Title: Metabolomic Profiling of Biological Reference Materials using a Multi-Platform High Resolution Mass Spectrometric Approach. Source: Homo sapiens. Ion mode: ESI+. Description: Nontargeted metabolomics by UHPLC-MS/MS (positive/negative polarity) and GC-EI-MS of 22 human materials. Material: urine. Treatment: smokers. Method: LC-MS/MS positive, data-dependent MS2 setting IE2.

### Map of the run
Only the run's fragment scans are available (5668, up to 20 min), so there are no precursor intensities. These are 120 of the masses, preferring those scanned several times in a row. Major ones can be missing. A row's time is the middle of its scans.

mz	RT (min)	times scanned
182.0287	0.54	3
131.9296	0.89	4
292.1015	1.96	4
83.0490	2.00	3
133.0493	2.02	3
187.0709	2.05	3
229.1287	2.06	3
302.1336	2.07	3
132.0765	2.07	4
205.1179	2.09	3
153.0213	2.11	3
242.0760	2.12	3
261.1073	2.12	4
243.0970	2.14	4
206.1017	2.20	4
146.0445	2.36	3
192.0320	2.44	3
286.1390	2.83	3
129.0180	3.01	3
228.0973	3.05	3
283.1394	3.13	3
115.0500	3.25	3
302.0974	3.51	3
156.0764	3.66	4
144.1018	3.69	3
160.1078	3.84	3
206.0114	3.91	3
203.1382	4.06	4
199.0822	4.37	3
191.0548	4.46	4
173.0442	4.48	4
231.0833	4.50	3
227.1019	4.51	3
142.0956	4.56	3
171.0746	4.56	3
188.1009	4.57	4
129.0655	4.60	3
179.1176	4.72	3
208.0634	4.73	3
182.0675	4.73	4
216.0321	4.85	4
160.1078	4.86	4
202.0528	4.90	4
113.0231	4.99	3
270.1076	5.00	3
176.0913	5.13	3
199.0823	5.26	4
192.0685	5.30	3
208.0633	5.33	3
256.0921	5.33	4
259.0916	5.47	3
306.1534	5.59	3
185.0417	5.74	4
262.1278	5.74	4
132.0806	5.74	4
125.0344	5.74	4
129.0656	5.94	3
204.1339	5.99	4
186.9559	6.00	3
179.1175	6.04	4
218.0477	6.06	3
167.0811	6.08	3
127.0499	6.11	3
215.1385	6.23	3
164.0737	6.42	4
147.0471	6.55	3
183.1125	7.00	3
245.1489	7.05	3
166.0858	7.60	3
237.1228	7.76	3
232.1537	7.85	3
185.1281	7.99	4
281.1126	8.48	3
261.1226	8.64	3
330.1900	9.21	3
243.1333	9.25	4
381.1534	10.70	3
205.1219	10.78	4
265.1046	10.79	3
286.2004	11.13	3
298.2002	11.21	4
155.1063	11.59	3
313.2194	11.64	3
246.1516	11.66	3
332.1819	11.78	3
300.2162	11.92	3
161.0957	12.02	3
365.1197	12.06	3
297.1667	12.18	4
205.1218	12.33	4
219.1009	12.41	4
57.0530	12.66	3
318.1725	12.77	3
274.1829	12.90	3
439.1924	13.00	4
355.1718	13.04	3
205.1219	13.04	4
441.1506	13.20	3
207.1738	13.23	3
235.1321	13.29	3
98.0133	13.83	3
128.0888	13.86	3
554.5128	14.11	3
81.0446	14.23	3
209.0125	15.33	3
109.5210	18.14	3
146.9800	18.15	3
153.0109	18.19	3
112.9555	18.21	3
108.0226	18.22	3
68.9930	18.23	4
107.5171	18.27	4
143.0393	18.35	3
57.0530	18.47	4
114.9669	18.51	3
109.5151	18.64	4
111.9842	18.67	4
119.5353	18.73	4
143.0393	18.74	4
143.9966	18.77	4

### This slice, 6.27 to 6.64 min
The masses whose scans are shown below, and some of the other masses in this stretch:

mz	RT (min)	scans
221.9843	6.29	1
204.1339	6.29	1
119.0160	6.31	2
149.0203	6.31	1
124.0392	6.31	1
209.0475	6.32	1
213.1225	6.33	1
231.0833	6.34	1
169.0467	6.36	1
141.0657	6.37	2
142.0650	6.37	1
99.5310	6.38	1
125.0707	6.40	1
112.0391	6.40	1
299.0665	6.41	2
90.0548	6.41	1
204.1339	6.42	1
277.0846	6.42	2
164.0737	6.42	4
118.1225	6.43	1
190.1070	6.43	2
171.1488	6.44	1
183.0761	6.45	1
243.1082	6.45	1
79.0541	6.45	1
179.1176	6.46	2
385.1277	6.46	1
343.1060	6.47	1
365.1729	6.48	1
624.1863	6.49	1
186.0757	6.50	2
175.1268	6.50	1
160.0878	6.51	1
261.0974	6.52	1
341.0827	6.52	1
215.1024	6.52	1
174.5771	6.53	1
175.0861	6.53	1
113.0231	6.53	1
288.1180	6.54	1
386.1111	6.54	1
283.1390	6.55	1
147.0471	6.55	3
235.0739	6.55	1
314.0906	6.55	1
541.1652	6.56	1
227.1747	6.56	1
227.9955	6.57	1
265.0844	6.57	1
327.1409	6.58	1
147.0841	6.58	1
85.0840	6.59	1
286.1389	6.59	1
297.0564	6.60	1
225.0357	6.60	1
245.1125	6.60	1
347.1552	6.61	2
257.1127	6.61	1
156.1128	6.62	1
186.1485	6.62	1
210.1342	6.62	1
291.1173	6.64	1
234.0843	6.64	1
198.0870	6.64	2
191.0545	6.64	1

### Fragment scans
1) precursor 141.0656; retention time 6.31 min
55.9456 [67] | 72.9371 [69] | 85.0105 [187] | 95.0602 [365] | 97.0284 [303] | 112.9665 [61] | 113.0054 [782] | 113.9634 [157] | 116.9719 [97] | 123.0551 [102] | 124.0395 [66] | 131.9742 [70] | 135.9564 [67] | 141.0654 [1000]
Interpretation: Ion C6H9N2O2+, likely [M+H]+ of C6H8N2O2; structure open.

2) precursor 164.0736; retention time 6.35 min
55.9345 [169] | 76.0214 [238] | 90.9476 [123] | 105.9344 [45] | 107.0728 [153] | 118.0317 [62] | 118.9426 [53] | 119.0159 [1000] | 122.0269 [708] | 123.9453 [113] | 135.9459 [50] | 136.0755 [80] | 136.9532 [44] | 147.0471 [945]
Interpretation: Composition C6H14NO2S+; not identified further.
Annotated peaks: 76.0214: C2H6NS+ (C4H8O2 lost) | 118.0317: C4H8NOS+ (C2H6O lost) | 119.0159: C4H7O2S+ (C2H7N lost) | 122.0269: C3H8NO2S+ (C3H6 lost) | 147.0471: C6H11O2S+ (NH3 lost)

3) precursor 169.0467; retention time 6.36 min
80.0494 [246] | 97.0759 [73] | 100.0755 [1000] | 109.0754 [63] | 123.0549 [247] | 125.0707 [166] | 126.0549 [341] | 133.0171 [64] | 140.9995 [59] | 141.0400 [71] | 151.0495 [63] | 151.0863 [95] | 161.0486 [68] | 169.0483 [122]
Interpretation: Ion formula probably C6H10NaO4+. This ion alone may not settle the call.

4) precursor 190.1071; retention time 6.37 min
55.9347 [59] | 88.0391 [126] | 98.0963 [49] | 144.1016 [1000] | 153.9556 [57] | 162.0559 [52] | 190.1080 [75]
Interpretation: Composition C8H16NO4+; not identified further. Class: Carboxylic acids and derivatives.
Annotated peaks: 88.0391: C3H6NO2+ (C5H10O2 lost) | 98.0963: C6H12N+ (C2H4O4 lost) | 144.1016: C7H14NO2+ (CH2O2 lost) | 190.1080: C8H16NO4+ (precursor)

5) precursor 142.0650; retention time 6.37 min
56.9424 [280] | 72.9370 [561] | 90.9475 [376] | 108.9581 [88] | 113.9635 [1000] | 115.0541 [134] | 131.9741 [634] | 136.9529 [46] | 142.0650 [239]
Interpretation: Likely inorganic or metal-containing ion.

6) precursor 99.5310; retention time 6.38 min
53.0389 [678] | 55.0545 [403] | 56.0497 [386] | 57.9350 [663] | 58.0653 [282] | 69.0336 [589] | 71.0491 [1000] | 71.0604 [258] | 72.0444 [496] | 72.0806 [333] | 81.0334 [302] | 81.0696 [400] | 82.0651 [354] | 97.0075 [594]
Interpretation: Formula: undetermined. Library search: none.

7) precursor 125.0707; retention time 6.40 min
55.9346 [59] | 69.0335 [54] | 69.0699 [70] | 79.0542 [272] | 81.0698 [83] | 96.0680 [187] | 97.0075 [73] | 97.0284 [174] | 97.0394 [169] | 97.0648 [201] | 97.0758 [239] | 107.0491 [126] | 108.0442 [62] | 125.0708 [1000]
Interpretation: Composition C6H9N2O+; not identified further. Possibly formed in the source.

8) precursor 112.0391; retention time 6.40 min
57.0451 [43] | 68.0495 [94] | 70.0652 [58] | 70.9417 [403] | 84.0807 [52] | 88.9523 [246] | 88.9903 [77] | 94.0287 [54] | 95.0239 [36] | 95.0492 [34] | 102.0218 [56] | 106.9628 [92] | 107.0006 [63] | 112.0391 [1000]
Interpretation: Ion C5H6NO2+, likely [M+H]+ of C5H5NO2; structure open.

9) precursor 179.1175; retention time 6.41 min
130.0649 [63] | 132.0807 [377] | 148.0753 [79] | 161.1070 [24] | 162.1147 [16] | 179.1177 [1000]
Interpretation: Composition C10H15N2O+; not identified further.
Annotated peaks: 130.0649: C9H8N+ | 132.0807: C9H10N+ (CH5NO lost) | 148.0753: C9H10NO+ (CH5N lost) | 161.1070: C10H13N2+ (H2O lost) | 179.1177: C10H15N2O+ (precursor)

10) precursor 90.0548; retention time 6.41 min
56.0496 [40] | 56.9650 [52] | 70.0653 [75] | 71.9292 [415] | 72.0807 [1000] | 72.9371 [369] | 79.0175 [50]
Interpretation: Ion formula probably C3H8NO2+. Much of the strong signal is not assigned to this ion.

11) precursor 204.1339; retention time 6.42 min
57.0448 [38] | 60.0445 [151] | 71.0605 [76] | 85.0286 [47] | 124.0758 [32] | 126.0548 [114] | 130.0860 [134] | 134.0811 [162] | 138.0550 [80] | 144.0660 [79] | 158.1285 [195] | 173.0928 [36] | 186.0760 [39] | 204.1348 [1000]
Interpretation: Ion C8H18N3O3+, likely [M+H]+ of C8H17N3O3; structure open.
Structure candidates for C8H17N3O3 [M+H]+, most likely first: CN=C(NC)NCCCC(O)C(=O)O (in silico) 0.11 | not listed 0.89
Annotated peaks: 57.0448: C2H5N2+ (C6H13NO3 lost) | 60.0445: C2H6NO+ (C6H12N2O2 lost) | 71.0605: C3H7N2+ (C5H11NO3 lost) | 85.0286: C4H5O2+ (C4H13N3O lost) | 124.0758: C7H10NO+ | 126.0548: C6H8NO2+ | 130.0860: C6H12NO2+ (C2H6N2O lost) | 134.0811: C5H12NO3+ (C3H6N2 lost) | 144.0660: C6H10NO3+ (C2H8N2 lost) | 158.1285: C7H16N3O+ (CH2O2 lost) | 204.1348: C8H18N3O3+ (precursor)

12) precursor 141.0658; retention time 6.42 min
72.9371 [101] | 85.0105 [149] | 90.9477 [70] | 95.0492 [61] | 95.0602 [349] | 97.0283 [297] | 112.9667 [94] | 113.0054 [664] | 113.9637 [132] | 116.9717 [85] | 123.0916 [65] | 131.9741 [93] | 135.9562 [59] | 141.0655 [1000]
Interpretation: Ion C6H9N2O2+, likely [M+H]+ of C6H8N2O2; structure open.

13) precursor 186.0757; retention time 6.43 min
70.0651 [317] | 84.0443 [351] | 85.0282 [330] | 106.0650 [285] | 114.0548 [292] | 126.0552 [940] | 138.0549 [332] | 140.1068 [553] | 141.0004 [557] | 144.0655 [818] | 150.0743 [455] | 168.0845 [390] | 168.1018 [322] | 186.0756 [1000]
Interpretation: Composition C8H12NO4+; not identified further.
Annotated peaks: 70.0651: C4H8N+ (C4H4O4 lost) | 84.0443: C4H6NO+ (C4H6O3 lost) | 85.0282: C4H5O2+ (C4H7NO2 lost) | 106.0650: C7H8N+ (CH4O4 lost) | 114.0548: C5H8NO2+ (C3H4O2 lost) | 126.0552: C6H8NO2+ (C2H4O2 lost) | 138.0549: C7H8NO2+ (CH4O2 lost) | 144.0655: C6H10NO3+ (C2H2O lost) | 186.0756: C8H12NO4+ (precursor)

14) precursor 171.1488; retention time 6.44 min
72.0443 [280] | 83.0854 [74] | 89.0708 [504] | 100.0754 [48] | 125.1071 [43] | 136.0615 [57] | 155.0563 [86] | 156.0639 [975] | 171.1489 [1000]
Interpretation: Composition C9H19N2O+; not identified further.

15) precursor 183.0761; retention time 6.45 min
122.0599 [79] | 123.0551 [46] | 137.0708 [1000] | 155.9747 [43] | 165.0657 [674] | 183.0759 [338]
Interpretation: Composition C8H11N2O3+; not identified further.
Annotated peaks: 122.0599: C7H8NO+ (CH3NO2 lost) | 123.0551: C6H7N2O+ (C2H4O2 lost) | 137.0708: C7H9N2O+ (CH2O2 lost) | 165.0657: C8H9N2O2+ (H2O lost) | 183.0759: C8H11N2O3+ (precursor)

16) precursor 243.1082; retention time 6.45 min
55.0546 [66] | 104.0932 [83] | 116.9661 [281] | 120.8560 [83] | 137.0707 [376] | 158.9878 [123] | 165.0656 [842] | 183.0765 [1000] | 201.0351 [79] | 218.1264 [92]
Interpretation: Ion formula probably C9H15N4O4+.
Annotated peaks: 55.0546: C4H7+ (C5H8N4O4 lost) | 137.0707: C7H9N2O+ (C2H6N2O3 lost) | 165.0656: C8H9N2O2+ (CH6N2O2 lost) | 183.0765: C8H11N2O3+ (CH4N2O lost)

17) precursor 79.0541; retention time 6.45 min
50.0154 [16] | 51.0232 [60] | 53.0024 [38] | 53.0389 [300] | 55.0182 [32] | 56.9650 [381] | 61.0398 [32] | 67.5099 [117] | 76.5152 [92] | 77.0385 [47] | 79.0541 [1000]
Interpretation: Composition C6H7+; not identified further.

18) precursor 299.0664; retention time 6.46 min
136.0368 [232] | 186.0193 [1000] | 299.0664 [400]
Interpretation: Ion C10H16N2NaO5S+, likely [M+Na]+ of C10H16N2O5S; structure open. This ion alone may not settle the call.
Annotated peaks: 136.0368: C5H7NNaO2+ (C5H9NO3S lost) | 186.0193: C5H9NNaO3S+ (C5H7NO2 lost) | 299.0664: C10H16N2NaO5S+ (precursor)

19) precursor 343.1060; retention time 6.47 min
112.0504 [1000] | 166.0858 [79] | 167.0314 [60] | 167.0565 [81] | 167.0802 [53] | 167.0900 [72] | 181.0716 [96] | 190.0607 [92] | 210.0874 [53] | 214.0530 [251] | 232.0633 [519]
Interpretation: Ion C13H19N4O5S+, likely [M+H]+ of C13H18N4O5S; structure open.
Structure candidates for C13H18N4O5S [M+H]+, most likely first: Nc1ccn(C2OC(CSCCC(N)C(=O)O)=CC2O)c(=O)n1 0.44 | not listed 0.56
Annotated peaks: 112.0504: C4H6N3O+ | 166.0858: C9H12NO2+ (C4H7N3O3S lost) | 167.0565: C6H7N4O2+ (C7H12O3S lost) | 181.0716: C7H9N4O2+ (C6H10O3S lost) | 190.0607: C9H8N3O2+ (C4H11NO3S lost) | 210.0874: C9H12N3O3+ (C4H7NO2S lost) | 214.0530: C9H12NO3S+ (C4H7N3O2 lost) | 232.0633: C9H14NO4S+ (C4H5N3O lost)

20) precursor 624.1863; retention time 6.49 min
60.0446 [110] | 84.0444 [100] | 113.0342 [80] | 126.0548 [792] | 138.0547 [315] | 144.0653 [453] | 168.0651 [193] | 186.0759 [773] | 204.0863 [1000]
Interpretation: Low-mass fragments fit 168.0651 C8H10NO3+, 144.0653 C6H10NO3+, 138.0547 C7H8NO2+, 126.0548 C6H8NO2+, 113.0342 C4H5N2O2+, 84.0444 C4H6NO+, 60.0446 C2H6NO+. Ranked ion formulas (unconfirmed): C23H34N3O17+ 0.23. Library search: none.

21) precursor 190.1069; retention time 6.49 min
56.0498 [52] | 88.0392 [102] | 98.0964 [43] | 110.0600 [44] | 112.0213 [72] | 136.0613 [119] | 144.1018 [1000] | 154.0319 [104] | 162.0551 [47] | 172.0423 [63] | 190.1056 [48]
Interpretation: Ion formula probably C8H16NO4+. This spectrum alone may not be enough to confirm it.
Annotated peaks: 56.0498: C3H6N+ (C5H10O4 lost) | 88.0392: C3H6NO2+ (C5H10O2 lost) | 98.0964: C6H12N+ (C2H4O4 lost) | 110.0600: C6H8NO+ | 144.1018: C7H14NO2+ (CH2O2 lost) | 190.1056: C8H16NO4+ (precursor)

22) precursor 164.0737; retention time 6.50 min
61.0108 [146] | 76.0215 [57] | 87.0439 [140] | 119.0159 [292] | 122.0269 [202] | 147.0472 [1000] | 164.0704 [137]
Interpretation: Composition C6H14NO2S+; not identified further.
Annotated peaks: 61.0108: C2H5S+ (C4H9NO2 lost) | 76.0215: C2H6NS+ (C4H8O2 lost) | 87.0439: C4H7O2+ (C2H7NS lost) | 119.0159: C4H7O2S+ (C2H7N lost) | 122.0269: C3H8NO2S+ (C3H6 lost) | 147.0472: C6H11O2S+ (NH3 lost)

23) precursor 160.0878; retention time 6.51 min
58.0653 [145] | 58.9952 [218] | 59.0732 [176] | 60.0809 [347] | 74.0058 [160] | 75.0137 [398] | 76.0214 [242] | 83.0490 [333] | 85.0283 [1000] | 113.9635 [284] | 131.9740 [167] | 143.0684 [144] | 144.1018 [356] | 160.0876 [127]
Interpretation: Low-mass fragments fit 60.0809 C3H10N+, 58.0653 C3H8N+. Formula: undetermined. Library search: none.

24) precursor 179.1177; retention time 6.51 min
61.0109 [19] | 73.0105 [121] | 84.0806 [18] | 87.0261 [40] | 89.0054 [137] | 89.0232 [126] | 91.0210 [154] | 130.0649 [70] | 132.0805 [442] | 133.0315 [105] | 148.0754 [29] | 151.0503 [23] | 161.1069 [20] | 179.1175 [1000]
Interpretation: Ion formula probably C10H15N2O+.

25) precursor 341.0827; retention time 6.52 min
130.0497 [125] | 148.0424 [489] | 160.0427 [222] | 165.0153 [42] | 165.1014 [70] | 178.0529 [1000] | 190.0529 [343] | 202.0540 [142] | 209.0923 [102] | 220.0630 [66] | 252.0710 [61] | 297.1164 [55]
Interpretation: Low-mass fragments fit 130.0497 C5H8NO3+. Ranked ion formulas (unconfirmed): C11H21N2O6S2+ 0.18. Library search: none.

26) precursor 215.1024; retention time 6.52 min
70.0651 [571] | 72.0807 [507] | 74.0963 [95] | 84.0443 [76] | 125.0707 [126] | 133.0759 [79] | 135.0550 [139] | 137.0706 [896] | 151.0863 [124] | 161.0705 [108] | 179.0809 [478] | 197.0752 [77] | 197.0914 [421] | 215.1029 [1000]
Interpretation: Ion C9H15N2O4+, likely [M+H]+ of C9H14N2O4; structure open.
Structure candidates for C9H14N2O4 [M+H]+, most likely first: 1-(5-methylpyrazin-2-yl)butane-1,2,3,4-tetrol, Cc1cnc(C(O)C(O)C(O)CO)cn1 0.21 | 1-(6-methylpyrazin-2-yl)butane-1,2,3,4-tetrol, Cc1cncc(C(O)C(O)C(O)CO)n1 0.15 | 1-(5-methylpyridazin-4-yl)butane-1,2,3,4-tetrol, Cc1cnncc1C(O)C(O)C(O)CO 0.03 | Cc1nccnc1C(O)C(O)C(O)CO (in silico) 0.03 | not listed 0.58
Annotated peaks: 70.0651: C4H8N+ (C5H7NO4 lost) | 72.0807: C4H10N+ (C5H5NO4 lost) | 74.0963: C4H12N+ (C5H3NO4 lost) | 84.0443: C4H6NO+ (C5H9NO3 lost) | 125.0707: C6H9N2O+ (C3H6O3 lost) | 133.0759: C8H9N2+ | 135.0550: C7H7N2O+ | 137.0706: C7H9N2O+ (C2H6O3 lost) | 151.0863: C8H11N2O+ (CH2O2 + H2O lost) | 161.0705: C9H9N2O+ (3 H2O lost) | 179.0809: C9H11N2O2+ (2 H2O lost) | 197.0914: C9H13N2O3+ (H2O lost) | 215.1029: C9H15N2O4+ (precursor)

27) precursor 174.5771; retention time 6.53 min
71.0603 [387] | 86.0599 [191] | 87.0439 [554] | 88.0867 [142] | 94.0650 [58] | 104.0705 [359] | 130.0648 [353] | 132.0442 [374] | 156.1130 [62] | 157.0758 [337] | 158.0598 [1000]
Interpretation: Formula: undetermined. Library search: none.

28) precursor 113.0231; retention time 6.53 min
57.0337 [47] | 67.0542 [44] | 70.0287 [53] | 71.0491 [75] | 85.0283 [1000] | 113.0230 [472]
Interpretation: Composition C5H5O3+; not identified further.
Structure candidates for C5H6O4 [M+H-H2O]+, most likely first: Itaconic acid, C=C(CC(=O)O)C(=O)O 0.28 | Acetylpyruvic acid, CC(=O)CC(=O)C(=O)O 0.06 | not listed 0.66
Annotated peaks: 57.0337: C3H5O+ (C2O2 lost) | 85.0283: C4H5O2+ (CO lost) | 113.0230: C5H5O3+ (precursor)

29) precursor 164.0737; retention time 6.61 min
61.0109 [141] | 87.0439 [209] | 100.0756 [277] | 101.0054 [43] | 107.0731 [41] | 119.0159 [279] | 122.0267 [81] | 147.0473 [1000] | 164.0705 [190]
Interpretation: Composition C6H14NO2S+; not identified further.
Annotated peaks: 61.0109: C2H5S+ (C4H9NO2 lost) | 87.0439: C4H7O2+ (C2H7NS lost) | 100.0756: C5H10NO+ (CH4OS lost) | 101.0054: C4H5OS+ | 119.0159: C4H7O2S+ (C2H7N lost) | 122.0267: C3H8NO2S+ (C3H6 lost) | 147.0473: C6H11O2S+ (NH3 lost)

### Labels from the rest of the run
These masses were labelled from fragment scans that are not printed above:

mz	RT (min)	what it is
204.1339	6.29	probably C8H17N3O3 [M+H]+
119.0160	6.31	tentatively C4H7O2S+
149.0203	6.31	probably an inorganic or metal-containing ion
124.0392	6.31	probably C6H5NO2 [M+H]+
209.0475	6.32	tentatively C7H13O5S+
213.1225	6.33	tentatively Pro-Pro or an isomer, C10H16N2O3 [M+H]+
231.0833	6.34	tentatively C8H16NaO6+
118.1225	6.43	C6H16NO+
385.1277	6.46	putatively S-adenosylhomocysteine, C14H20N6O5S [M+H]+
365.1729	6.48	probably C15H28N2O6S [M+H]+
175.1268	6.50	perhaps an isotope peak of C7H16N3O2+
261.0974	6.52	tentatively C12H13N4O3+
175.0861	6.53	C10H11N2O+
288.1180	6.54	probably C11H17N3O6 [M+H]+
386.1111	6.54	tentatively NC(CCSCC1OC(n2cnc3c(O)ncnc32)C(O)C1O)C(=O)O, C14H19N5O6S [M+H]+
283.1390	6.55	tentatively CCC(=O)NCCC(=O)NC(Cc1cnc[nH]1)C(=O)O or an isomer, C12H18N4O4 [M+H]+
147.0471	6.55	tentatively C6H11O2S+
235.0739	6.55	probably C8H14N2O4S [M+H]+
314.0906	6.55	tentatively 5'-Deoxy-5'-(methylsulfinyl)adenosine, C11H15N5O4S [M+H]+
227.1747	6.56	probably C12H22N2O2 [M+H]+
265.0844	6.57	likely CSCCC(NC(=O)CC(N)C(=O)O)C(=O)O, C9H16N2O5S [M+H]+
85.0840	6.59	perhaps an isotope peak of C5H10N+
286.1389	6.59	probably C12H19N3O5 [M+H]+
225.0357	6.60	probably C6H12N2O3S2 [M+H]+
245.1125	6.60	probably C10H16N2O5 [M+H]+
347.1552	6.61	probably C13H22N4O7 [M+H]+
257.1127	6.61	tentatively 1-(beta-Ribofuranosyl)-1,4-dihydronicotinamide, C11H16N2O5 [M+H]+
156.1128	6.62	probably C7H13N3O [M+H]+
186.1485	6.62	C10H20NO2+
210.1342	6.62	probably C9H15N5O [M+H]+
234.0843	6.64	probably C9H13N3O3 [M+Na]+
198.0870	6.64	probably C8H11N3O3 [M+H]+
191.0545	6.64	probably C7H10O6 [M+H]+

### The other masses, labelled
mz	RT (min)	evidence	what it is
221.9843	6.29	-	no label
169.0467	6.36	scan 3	tentatively C6H10NaO4+
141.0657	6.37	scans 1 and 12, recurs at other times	probably C6H8N2O2 [M+H]+ (perhaps background, or a peak's tail)
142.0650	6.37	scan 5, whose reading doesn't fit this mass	no label
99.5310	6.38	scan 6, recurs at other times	no label (perhaps background, or a peak's tail)
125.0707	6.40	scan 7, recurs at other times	probably C6H9N2O+ (perhaps background, or a peak's tail)
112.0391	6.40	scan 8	probably C5H5NO2 [M+H]+
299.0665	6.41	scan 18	probably C10H16N2O5S [M+Na]+
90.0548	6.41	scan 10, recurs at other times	tentatively C3H8NO2+ (the spectrum may be mixed) (perhaps background, or a peak's tail)
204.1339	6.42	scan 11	probably C8H17N3O3 [M+H]+
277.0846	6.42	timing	probably [M+H]+ of the molecule that gives 299.0665 (C10H16N2O5S)
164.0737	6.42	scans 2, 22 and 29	C6H14NO2S+
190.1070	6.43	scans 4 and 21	C8H16NO4+
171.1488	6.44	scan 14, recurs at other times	probably C9H19N2O+ (perhaps background, or a peak's tail)
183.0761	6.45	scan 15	C8H11N2O3+
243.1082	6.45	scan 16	tentatively C9H15N4O4+
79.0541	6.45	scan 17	probably C6H7+
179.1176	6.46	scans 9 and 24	C10H15N2O+
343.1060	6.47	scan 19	probably C13H18N4O5S [M+H]+
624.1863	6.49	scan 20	no label
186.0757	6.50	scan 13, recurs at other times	C8H12NO4+ (perhaps background, or a peak's tail)
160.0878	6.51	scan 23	no label
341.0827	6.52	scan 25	no label
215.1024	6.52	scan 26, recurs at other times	probably C9H14N2O4 [M+H]+ (perhaps background, or a peak's tail)
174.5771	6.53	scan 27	no label
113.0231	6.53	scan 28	C5H5O3+
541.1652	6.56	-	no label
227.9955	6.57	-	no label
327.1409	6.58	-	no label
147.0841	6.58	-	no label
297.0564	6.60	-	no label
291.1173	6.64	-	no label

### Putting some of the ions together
- At 6.41 min, 2 masses probably come from one molecule, C10H16N2O5S: 299.0665 [M+Na]+ and 277.0846 [M+H]+.